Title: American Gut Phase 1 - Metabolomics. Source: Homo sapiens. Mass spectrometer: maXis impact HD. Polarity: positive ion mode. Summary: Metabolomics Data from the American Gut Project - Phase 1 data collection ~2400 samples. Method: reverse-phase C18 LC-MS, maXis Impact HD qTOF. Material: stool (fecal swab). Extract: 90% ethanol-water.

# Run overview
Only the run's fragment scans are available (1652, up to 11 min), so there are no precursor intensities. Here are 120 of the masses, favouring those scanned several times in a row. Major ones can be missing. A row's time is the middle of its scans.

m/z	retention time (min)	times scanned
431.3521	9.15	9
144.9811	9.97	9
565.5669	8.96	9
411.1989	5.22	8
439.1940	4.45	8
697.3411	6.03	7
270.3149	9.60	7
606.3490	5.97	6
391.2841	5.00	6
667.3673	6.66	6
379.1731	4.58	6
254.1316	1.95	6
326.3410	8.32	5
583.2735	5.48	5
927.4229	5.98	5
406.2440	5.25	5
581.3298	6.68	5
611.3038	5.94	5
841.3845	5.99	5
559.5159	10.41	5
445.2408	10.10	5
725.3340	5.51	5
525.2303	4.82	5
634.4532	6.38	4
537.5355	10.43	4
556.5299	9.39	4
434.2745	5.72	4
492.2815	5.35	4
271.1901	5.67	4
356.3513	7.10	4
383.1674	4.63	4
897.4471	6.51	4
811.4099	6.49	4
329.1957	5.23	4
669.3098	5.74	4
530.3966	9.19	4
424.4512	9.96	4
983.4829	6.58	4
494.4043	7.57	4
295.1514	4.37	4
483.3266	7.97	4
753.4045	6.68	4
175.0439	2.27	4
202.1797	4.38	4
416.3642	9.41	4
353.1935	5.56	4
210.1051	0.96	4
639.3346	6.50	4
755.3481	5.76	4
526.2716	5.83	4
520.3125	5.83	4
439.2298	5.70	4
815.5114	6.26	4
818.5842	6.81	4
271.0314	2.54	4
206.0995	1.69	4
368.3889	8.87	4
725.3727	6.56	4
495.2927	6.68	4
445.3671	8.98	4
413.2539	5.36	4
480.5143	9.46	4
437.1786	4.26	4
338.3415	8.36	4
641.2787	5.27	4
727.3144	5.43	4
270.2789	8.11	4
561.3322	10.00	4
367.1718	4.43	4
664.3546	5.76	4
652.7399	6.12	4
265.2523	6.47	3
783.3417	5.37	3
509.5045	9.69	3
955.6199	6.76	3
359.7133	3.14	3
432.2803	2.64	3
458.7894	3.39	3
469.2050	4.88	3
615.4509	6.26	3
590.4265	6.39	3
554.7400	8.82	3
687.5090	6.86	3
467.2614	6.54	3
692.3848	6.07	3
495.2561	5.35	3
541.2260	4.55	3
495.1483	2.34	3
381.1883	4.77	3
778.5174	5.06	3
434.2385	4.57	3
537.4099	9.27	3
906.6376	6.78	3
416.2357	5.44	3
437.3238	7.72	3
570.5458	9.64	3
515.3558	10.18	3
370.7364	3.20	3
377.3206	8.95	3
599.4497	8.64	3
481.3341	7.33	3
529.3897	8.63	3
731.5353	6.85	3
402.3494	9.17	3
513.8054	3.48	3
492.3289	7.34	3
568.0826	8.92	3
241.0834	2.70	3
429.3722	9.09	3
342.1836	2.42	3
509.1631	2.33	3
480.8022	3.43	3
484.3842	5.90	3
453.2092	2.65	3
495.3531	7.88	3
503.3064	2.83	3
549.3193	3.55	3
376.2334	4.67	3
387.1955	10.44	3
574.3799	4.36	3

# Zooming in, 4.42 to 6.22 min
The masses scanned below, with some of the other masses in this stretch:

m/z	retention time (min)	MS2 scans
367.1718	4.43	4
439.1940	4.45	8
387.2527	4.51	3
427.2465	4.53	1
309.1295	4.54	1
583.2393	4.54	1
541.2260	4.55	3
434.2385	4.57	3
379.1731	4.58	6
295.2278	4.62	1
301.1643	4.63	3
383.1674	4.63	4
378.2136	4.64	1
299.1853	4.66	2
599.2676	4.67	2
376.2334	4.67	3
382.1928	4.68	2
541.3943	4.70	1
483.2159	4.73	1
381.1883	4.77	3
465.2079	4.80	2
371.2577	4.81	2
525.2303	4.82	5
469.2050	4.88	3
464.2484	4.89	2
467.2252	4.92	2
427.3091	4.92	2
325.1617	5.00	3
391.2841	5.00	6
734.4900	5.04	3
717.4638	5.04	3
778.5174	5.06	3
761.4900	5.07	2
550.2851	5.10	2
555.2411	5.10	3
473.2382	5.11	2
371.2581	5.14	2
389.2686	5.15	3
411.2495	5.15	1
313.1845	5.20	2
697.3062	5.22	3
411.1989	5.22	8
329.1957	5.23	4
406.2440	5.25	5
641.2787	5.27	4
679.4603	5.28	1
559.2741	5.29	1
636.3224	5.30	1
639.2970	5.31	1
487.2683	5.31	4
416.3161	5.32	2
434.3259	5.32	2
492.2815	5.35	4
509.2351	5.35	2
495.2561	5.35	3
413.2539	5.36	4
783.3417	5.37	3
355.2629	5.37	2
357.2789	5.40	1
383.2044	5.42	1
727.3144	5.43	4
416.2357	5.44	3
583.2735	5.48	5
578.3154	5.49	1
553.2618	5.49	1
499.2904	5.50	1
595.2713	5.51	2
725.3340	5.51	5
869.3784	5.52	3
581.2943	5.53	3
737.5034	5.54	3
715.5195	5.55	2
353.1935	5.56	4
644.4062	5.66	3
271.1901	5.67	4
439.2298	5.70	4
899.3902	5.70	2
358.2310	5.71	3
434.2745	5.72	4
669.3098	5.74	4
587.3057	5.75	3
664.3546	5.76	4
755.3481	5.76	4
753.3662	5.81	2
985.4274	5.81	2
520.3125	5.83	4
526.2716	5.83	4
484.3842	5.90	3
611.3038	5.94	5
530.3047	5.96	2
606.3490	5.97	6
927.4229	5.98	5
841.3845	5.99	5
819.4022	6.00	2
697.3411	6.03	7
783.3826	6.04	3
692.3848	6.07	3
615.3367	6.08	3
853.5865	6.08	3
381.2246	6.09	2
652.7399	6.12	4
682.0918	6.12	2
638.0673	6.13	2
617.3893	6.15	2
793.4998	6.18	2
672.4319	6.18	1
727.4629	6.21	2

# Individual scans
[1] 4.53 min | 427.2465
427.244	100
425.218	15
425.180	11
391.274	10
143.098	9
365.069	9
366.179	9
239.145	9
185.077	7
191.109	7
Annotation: Composition C24H36NaO5+; not identified further. Another ion of the same compound would help confirm this.

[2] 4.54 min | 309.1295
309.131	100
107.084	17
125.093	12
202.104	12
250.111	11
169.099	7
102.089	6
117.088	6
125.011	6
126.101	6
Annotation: Tentative composition C14H22NaO6+. This scan alone may not settle the call.

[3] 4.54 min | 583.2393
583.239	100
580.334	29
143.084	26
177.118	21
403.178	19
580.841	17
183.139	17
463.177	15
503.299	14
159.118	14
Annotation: Tentative composition C26H40NaO13+. This scan alone may not settle the call.

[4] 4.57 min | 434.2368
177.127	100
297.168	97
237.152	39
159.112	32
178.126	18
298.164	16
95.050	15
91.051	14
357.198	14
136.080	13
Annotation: Composition C20H36NO9+; not identified further. This scan alone may not settle the call. Confidence 0.95.
Peak formulas, by exact mass:
- 298.164 C15H24NO5+
- 297.168 C16H25O5+
- 237.152 C17H19N+•
- 177.127 C12H17O+
- 95.050 C6H7O+

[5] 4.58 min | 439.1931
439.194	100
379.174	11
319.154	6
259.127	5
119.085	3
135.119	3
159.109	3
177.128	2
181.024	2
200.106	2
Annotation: Composition C20H32NaO9+; not identified further. This scan alone may not settle the call. Confidence 0.94.
Peak formulas, by exact mass:
- 439.194 C20H32NaO9+ (precursor)
- 319.154 C18H23O5+
- 177.128 C12H17O+
- 119.085 C9H11+

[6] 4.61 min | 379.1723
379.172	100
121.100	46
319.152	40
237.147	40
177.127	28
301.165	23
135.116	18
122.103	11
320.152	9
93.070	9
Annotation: Ion C18H28NaO7+, likely [M+Na]+ of C18H28O7; structure open. This scan alone may not settle the call. Confidence 0.91.
Peak formulas, by exact mass:
- 379.172 C18H28NaO7+ (precursor)
- 319.152 C16H24NaO5+
- 301.165 C15H25O6+
- 237.147 C14H21O3+
- 177.127 C12H17O+
- 135.116 C10H15+
- 93.070 C7H9+

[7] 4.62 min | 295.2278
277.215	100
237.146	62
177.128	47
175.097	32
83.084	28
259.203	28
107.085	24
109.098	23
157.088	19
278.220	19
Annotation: Composition C18H31O3+; not identified further. Some main peaks are unassigned, so the spectrum may be mixed.

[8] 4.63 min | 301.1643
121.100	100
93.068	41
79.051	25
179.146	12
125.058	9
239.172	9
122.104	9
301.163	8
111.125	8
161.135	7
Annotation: Tentative composition C15H25O6+. This scan alone may not settle the call. Confidence 0.89.
Peak formulas, by exact mass:
- 301.163 C15H25O6+ (precursor)
- 121.100 C9H13+

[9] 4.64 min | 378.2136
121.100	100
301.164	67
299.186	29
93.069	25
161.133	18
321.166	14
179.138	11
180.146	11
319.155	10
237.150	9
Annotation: Tentative composition C17H32NO8+. This scan alone may not settle the call. Confidence 0.86.
Peak formulas, by exact mass:
- 301.164 C15H25O6+
- 299.186 C16H27O5+
- 121.100 C9H13+
- 93.069 C7H9+

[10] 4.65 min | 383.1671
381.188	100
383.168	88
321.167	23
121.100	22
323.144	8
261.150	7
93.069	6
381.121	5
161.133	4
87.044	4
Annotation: Tentative composition C17H28NaO8+. This scan alone may not settle the call.

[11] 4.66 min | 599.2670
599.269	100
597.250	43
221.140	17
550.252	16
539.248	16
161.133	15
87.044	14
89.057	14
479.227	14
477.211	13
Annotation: Low-mass fragments fit 161.133 C12H17+, 87.044 C4H7O2+.

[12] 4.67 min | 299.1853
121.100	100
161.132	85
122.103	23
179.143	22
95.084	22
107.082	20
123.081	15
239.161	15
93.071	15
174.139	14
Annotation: Tentative composition C16H27O5+. Confidence 0.88.
Chance of each structure for C16H26O5 [M+H]+:
- COC1OC(OC(C)=O)C23OCCC2C(C)CCC3C1C: 0.25
- CC(=O)OCCCC(=O)C1(C)CC(OC(C)=O)CC1(C)C: 0.12
- not listed: 0.63
Peak formulas, by exact mass:
- 179.143 C12H19O+
- 174.139 C13H18+•
- 161.132 C12H17+
- 123.081 C8H11O+
- 121.100 C9H13+
- 93.071 C7H9+

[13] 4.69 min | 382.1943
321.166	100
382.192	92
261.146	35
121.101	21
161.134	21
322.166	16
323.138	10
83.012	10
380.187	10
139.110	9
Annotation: Low-mass fragments fit 121.101 C9H13+, 83.012 C4H3O2+.

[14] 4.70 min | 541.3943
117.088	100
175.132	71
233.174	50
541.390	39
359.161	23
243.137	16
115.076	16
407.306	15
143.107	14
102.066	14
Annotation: Composition C27H57O10+; not identified further.

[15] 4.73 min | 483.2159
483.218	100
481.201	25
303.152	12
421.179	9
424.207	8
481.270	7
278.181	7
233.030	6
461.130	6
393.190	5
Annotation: Neutral losses: C6H12O6 to 303.152.

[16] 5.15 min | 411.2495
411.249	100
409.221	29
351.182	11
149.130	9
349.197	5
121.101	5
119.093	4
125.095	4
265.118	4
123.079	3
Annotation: Tentative composition C24H36NaO4+. This scan alone may not settle the call.

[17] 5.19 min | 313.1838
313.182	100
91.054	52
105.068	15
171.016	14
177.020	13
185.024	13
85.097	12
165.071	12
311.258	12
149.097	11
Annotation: Tentative composition C17H29O3S+.

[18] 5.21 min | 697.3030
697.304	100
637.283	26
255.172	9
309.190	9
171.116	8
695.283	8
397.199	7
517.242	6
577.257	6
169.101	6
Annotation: Tentative composition C32H50NaO15+. This scan alone may not settle the call. Confidence 0.73.
Peak formulas, by exact mass:
- 697.304 C32H50NaO15+ (precursor)
- 637.283 C30H46NaO13+
- 517.242 C26H38NaO9+
- 397.199 C22H30NaO5+
- 309.190 C14H29O7+
- 171.116 C13H15+
- 169.101 C13H13+

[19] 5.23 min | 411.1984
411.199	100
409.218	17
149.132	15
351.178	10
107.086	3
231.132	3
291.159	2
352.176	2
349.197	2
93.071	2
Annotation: Ion C19H32NaO8+, likely [M+Na]+ of C19H32O8; structure open. Confidence 0.96. Class: Carboxylic acids and derivatives.
Peak formulas, by exact mass:
- 411.199 C19H32NaO8+ (precursor)
- 351.178 C17H28NaO6+
- 349.197 C18H30NaO5+
- 291.159 C17H23O4+
- 149.132 C11H17+
- 107.086 C8H11+
- 93.071 C7H9+

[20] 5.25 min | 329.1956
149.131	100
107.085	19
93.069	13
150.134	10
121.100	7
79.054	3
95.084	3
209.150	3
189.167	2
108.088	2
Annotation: Composition C17H29O6+; not identified further. This scan alone may not settle the call. Confidence 0.91.
Peak formulas, by exact mass:
- 149.131 C11H17+
- 107.085 C8H11+

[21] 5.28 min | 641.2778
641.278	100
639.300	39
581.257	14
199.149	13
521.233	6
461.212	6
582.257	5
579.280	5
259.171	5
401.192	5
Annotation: Tentative composition C29H46NaO14+. This scan alone may not settle the call.

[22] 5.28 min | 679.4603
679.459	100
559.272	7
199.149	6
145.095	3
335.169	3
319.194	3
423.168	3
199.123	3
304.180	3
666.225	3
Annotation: Tentative composition C33H68NaO12+. Another ion of the same compound would help confirm this.

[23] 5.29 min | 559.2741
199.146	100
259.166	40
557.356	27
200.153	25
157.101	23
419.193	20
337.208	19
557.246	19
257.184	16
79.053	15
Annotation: Tentative composition C32H39N4O3S+. This scan alone may not settle the call. Confidence 0.81.
Chance of each structure for C32H38N4O3S [M+H]+:
- CC(C)c1ccc2c(c1)CCC1C(C)(COC(=O)Cn3cc(CSc4nc5ccccc5o4)nn3)CCCC21C: 0.15
- not listed: 0.85
Peak formulas, by exact mass:
- 419.193 C26H29NO2S+•
- 337.208 C19H31NO2S+•
- 257.184 C13H25N2O3+
- 199.146 C15H19+
- 157.101 C12H13+
- 79.053 C6H7+

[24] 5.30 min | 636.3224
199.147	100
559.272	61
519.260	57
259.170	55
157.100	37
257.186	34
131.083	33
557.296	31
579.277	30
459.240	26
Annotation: Tentative composition C29H50NO14+. Another ion of the same compound would help confirm this. Confidence 0.53.
Peak formulas, by exact mass:
- 559.272 C27H43O12+
- 557.296 C28H45O11+
- 519.260 C28H39O9+
- 459.240 C19H39O12+
- 259.170 C17H23O2+
- 199.147 C15H19+
- 157.100 C12H13+

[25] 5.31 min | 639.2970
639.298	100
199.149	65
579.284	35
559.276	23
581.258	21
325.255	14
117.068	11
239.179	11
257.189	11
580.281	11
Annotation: Tentative composition C30H48NaO13+. This scan alone may not settle the call. Confidence 0.77.
Peak formulas, by exact mass:
- 639.298 C30H48NaO13+ (precursor)
- 580.281 C28H45NaO11+•
- 559.276 C27H43O12+
- 257.189 C18H25O+
- 239.179 C18H23+
- 199.149 C15H19+

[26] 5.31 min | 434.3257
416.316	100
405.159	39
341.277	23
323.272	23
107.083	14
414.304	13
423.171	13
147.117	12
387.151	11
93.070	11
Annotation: Likely Glycolithocholic acid, CC(CCC(=O)NCC(=O)O)C1CCC2C3CCC4CC(O)CCC4(C)C3CCC12C or a close isomer (C26H43NO4, [M+H]+). Confidence 0.90. Class: Steroids and steroid derivatives.
Chance of each structure for C26H43NO4 [M+H]+:
- Glycolithocholic acid, CC(CCC(=O)NCC(=O)O)C1CCC2C3CCC4CC(O)CCC4(C)C3CCC12C: 0.25
- not listed: 0.75
Peak formulas, by exact mass:
- 416.316 C26H42NO3+
- 323.272 C24H35+
- 147.117 C11H15+
- 93.070 C7H9+

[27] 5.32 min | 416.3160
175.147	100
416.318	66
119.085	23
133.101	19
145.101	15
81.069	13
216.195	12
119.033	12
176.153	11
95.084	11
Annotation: Comes out with scan 26, and the two masses fit one molecule, C26H43NO4, as [M+H]+ there and [M+H-H2O]+ here. The ion is then C26H42NO3+.
Peak formulas, by exact mass:
- 416.318 C26H42NO3+ (precursor)
- 216.195 C12H26NO2+
- 175.147 C13H19+
- 145.101 C11H13+
- 133.101 C10H13+
- 119.085 C9H11+
- 81.069 C6H9+

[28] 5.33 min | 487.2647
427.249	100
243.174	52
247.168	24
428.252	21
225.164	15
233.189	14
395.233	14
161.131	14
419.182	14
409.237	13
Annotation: Low-mass fragments fit 161.131 C12H17+.

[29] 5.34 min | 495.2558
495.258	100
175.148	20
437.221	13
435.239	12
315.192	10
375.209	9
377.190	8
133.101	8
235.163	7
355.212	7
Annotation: Tentative composition C24H40NaO9+. Confidence 0.79.
Peak formulas, by exact mass:
- 495.258 C24H40NaO9+ (precursor)
- 435.239 C24H35O7+
- 377.190 C19H30NaO6+
- 355.212 C19H31O6+
- 315.192 C18H28NaO3+
- 175.148 C13H19+
- 133.101 C10H13+

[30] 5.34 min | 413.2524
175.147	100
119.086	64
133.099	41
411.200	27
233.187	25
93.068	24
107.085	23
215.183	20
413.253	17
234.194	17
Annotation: Composition C22H37O7+; not identified further.

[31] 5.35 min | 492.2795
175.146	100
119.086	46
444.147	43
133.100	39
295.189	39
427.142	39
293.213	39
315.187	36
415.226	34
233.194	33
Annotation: Composition C23H42NO10+; not identified further. This scan alone may not settle the call. Some main peaks are unassigned, so the spectrum may be mixed.

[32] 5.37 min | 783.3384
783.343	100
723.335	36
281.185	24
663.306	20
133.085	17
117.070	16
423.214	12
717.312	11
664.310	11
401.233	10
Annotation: Tentative composition C36H56NaO17+. This scan alone may not settle the call.

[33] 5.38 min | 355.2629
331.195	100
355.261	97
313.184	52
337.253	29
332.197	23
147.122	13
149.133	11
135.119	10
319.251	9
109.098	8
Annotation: Tentative composition C24H35O2+. Some main peaks are unassigned, so the spectrum may be mixed.

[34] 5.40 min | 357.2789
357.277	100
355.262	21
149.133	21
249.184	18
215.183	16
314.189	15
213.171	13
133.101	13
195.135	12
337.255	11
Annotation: Composition C24H37O2+; not identified further.

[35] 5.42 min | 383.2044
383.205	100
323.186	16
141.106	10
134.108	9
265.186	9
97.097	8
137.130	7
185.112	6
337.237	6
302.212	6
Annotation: Tentative composition C18H32NaO7+. This scan alone may not settle the call.

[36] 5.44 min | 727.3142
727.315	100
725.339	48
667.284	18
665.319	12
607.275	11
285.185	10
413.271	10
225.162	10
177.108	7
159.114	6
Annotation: Tentative composition C33H52NaO16+. This scan alone may not settle the call.

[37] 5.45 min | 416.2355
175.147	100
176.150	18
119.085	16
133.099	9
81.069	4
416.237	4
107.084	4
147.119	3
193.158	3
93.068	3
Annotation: Tentatively Cc1cc(C(C)(C)C)cc(C)c1CN1CCN(c2ccc(S(N)(=O)=O)cc2)CC1 (C23H33N3O2S, [M+H]+). Confidence 0.53.
Chance of each structure for C23H33N3O2S [M+H]+:
- Cc1cc(C(C)(C)C)cc(C)c1CN1CCN(c2ccc(S(N)(=O)=O)cc2)CC1: 0.53
- not listed: 0.47
Peak formulas, by exact mass:
- 416.237 C23H34N3O2S+ (precursor)
- 175.147 C13H19+
- 119.085 C9H11+
- 81.069 C6H9+

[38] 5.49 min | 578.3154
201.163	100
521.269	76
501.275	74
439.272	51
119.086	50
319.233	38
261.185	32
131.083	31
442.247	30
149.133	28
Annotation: Tentative composition C27H48NO12+. This scan alone may not settle the call.

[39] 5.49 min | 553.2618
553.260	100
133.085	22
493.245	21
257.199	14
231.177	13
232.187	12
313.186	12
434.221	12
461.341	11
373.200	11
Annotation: Tentative composition C26H42NaO11+. This scan alone may not settle the call.

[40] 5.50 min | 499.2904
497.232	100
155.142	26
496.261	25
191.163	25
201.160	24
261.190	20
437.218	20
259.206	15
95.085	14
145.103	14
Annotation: Tentative composition C26H43O9+. This scan alone may not settle the call. Some main peaks are unassigned, so the spectrum may be mixed.

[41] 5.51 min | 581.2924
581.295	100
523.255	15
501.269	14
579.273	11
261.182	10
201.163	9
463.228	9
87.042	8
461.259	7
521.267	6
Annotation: Tentative composition C28H46NaO11+.

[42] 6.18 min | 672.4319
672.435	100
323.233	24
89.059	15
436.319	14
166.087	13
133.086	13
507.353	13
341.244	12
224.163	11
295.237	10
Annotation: Ion C36H58N5O7+, likely [M+H]+ of C36H57N5O7; structure open. Confidence 0.97. Class: Peptidomimetics.
Peak formulas, by exact mass:
- 672.435 C36H58N5O7+ (precursor)
- 507.353 C27H47N4O5+
- 341.244 C18H33N2O4+
- 323.233 C18H31N2O3+
- 295.237 C17H31N2O2+
- 224.163 C13H22NO2+

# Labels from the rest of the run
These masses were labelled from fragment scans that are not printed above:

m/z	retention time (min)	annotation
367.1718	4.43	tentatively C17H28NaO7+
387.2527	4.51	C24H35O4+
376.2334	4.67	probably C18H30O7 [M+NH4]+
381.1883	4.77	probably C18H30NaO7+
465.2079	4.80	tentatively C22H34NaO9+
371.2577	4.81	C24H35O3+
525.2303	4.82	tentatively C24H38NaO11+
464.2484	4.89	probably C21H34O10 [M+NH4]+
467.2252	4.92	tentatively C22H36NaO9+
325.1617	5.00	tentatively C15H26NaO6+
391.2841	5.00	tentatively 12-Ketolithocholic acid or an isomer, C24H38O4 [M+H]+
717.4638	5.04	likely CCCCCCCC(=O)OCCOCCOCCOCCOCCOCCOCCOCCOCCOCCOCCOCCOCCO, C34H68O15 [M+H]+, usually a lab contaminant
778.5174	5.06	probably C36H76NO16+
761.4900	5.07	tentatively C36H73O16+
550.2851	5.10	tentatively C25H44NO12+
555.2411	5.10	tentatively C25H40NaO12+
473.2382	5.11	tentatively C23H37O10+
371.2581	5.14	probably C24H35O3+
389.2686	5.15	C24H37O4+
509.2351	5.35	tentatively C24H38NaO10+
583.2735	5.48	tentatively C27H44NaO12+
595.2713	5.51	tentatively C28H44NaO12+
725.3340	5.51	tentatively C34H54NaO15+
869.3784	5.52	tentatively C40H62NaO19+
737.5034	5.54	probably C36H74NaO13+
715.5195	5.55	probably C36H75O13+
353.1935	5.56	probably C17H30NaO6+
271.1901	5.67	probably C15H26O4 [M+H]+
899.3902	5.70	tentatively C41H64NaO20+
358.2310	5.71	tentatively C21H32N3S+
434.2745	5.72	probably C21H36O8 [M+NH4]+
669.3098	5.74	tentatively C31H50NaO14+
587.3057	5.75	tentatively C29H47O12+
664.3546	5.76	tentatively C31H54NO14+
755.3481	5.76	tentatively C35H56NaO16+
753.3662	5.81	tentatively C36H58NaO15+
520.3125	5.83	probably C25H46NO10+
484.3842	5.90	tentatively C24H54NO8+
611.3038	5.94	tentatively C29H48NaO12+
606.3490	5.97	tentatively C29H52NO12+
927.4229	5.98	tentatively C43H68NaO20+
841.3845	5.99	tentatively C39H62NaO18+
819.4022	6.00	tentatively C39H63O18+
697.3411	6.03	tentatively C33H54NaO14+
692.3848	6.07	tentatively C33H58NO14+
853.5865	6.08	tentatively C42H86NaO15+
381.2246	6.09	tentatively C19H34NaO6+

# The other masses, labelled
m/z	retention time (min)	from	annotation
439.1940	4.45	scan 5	probably C20H32NaO9+
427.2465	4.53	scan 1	probably C24H36NaO5+
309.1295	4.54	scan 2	tentatively C14H22NaO6+
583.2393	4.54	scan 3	tentatively C26H40NaO13+
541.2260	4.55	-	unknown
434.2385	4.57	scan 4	probably C20H36NO9+
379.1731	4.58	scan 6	probably C18H28O7 [M+Na]+
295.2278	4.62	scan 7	probably C18H31O3+ (the spectrum may be mixed)
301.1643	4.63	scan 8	tentatively C15H25O6+
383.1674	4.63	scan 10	tentatively C17H28NaO8+
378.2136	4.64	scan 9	tentatively C17H32NO8+
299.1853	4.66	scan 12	tentatively C16H27O5+
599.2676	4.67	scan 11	unknown
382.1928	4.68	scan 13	unknown
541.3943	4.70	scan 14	probably C27H57O10+
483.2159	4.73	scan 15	unknown
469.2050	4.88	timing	probably [M+Na]+ of the molecule that gives 464.2484 (C21H34O10)
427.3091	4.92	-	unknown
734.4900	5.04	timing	probably [M+NH4]+ of the molecule that gives 717.4638 (C34H68O15), usually a lab contaminant
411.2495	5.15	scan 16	tentatively C24H36NaO4+
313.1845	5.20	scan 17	tentatively C17H29O3S+
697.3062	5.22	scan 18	tentatively C32H50NaO15+
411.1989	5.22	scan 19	probably C19H32O8 [M+Na]+
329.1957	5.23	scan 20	probably C17H29O6+
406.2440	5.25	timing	probably [M+NH4]+ of the molecule that gives 411.1989 (C19H32O8)
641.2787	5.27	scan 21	tentatively C29H46NaO14+
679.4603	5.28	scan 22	tentatively C33H68NaO12+
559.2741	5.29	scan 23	tentatively C32H39N4O3S+
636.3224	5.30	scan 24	tentatively C29H50NO14+
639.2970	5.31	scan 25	tentatively C30H48NaO13+
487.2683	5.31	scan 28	unknown
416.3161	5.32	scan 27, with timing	probably [M+H-H2O]+ of the molecule that gives 434.3259 (likely Glycolithocholic acid or an isomer)
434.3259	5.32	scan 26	likely Glycolithocholic acid or an isomer, C26H43NO4 [M+H]+
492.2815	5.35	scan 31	probably C23H42NO10+ (the spectrum may be mixed)
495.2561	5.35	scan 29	tentatively C24H40NaO9+
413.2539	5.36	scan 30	probably C22H37O7+
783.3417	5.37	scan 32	tentatively C36H56NaO17+
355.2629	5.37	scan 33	tentatively C24H35O2+ (the spectrum may be mixed)
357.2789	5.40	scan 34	probably C24H37O2+
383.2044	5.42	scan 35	tentatively C18H32NaO7+
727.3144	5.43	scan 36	tentatively C33H52NaO16+
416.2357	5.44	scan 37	tentatively Cc1cc(C(C)(C)C)cc(C)c1CN1CCN(c2ccc(S(N)(=O)=O)cc2)CC1, C23H33N3O2S [M+H]+
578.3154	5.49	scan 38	tentatively C27H48NO12+
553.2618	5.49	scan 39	tentatively C26H42NaO11+
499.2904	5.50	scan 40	tentatively C26H43O9+ (the spectrum may be mixed)
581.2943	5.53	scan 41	tentatively C28H46NaO11+
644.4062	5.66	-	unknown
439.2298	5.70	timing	probably [M+Na]+ of the molecule that gives 434.2745 (C21H36O8)
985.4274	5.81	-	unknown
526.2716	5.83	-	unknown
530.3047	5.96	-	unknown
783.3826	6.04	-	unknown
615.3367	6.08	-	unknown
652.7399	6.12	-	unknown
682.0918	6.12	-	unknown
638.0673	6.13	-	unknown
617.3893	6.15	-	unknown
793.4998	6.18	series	likely a PEG-type polymer or detergent, in a series with steps of C2H4O
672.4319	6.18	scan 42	probably C36H57N5O7 [M+H]+
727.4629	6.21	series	likely a PEG-type polymer or detergent, in a series with steps of C2H4O

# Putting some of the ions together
- At 4.89 min, 2 masses probably come from one molecule, C21H34O10: 464.2484 [M+NH4]+ and 469.2050 [M+Na]+.
- At 5.04 min, 2 masses probably come from one molecule, likely CCCCCCCC(=O)OCCOCCOCCOCCOCCOCCOCCOCCOCCOCCOCCOCCOCCO (C34H68O15), usually a lab contaminant: 717.4638 [M+H]+ and 734.4900 [M+NH4]+.
- At 5.22 min, 2 masses probably come from one molecule, C19H32O8: 411.1989 [M+Na]+ and 406.2440 [M+NH4]+.
- At 5.32 min, 2 masses probably come from one molecule, likely Glycolithocholic acid or an isomer (C26H43NO4): 434.3259 [M+H]+ and 416.3161 [M+H-H2O]+.
- At 5.72 min, 2 masses probably come from one molecule, C21H36O8: 434.2745 [M+NH4]+ and 439.2298 [M+Na]+.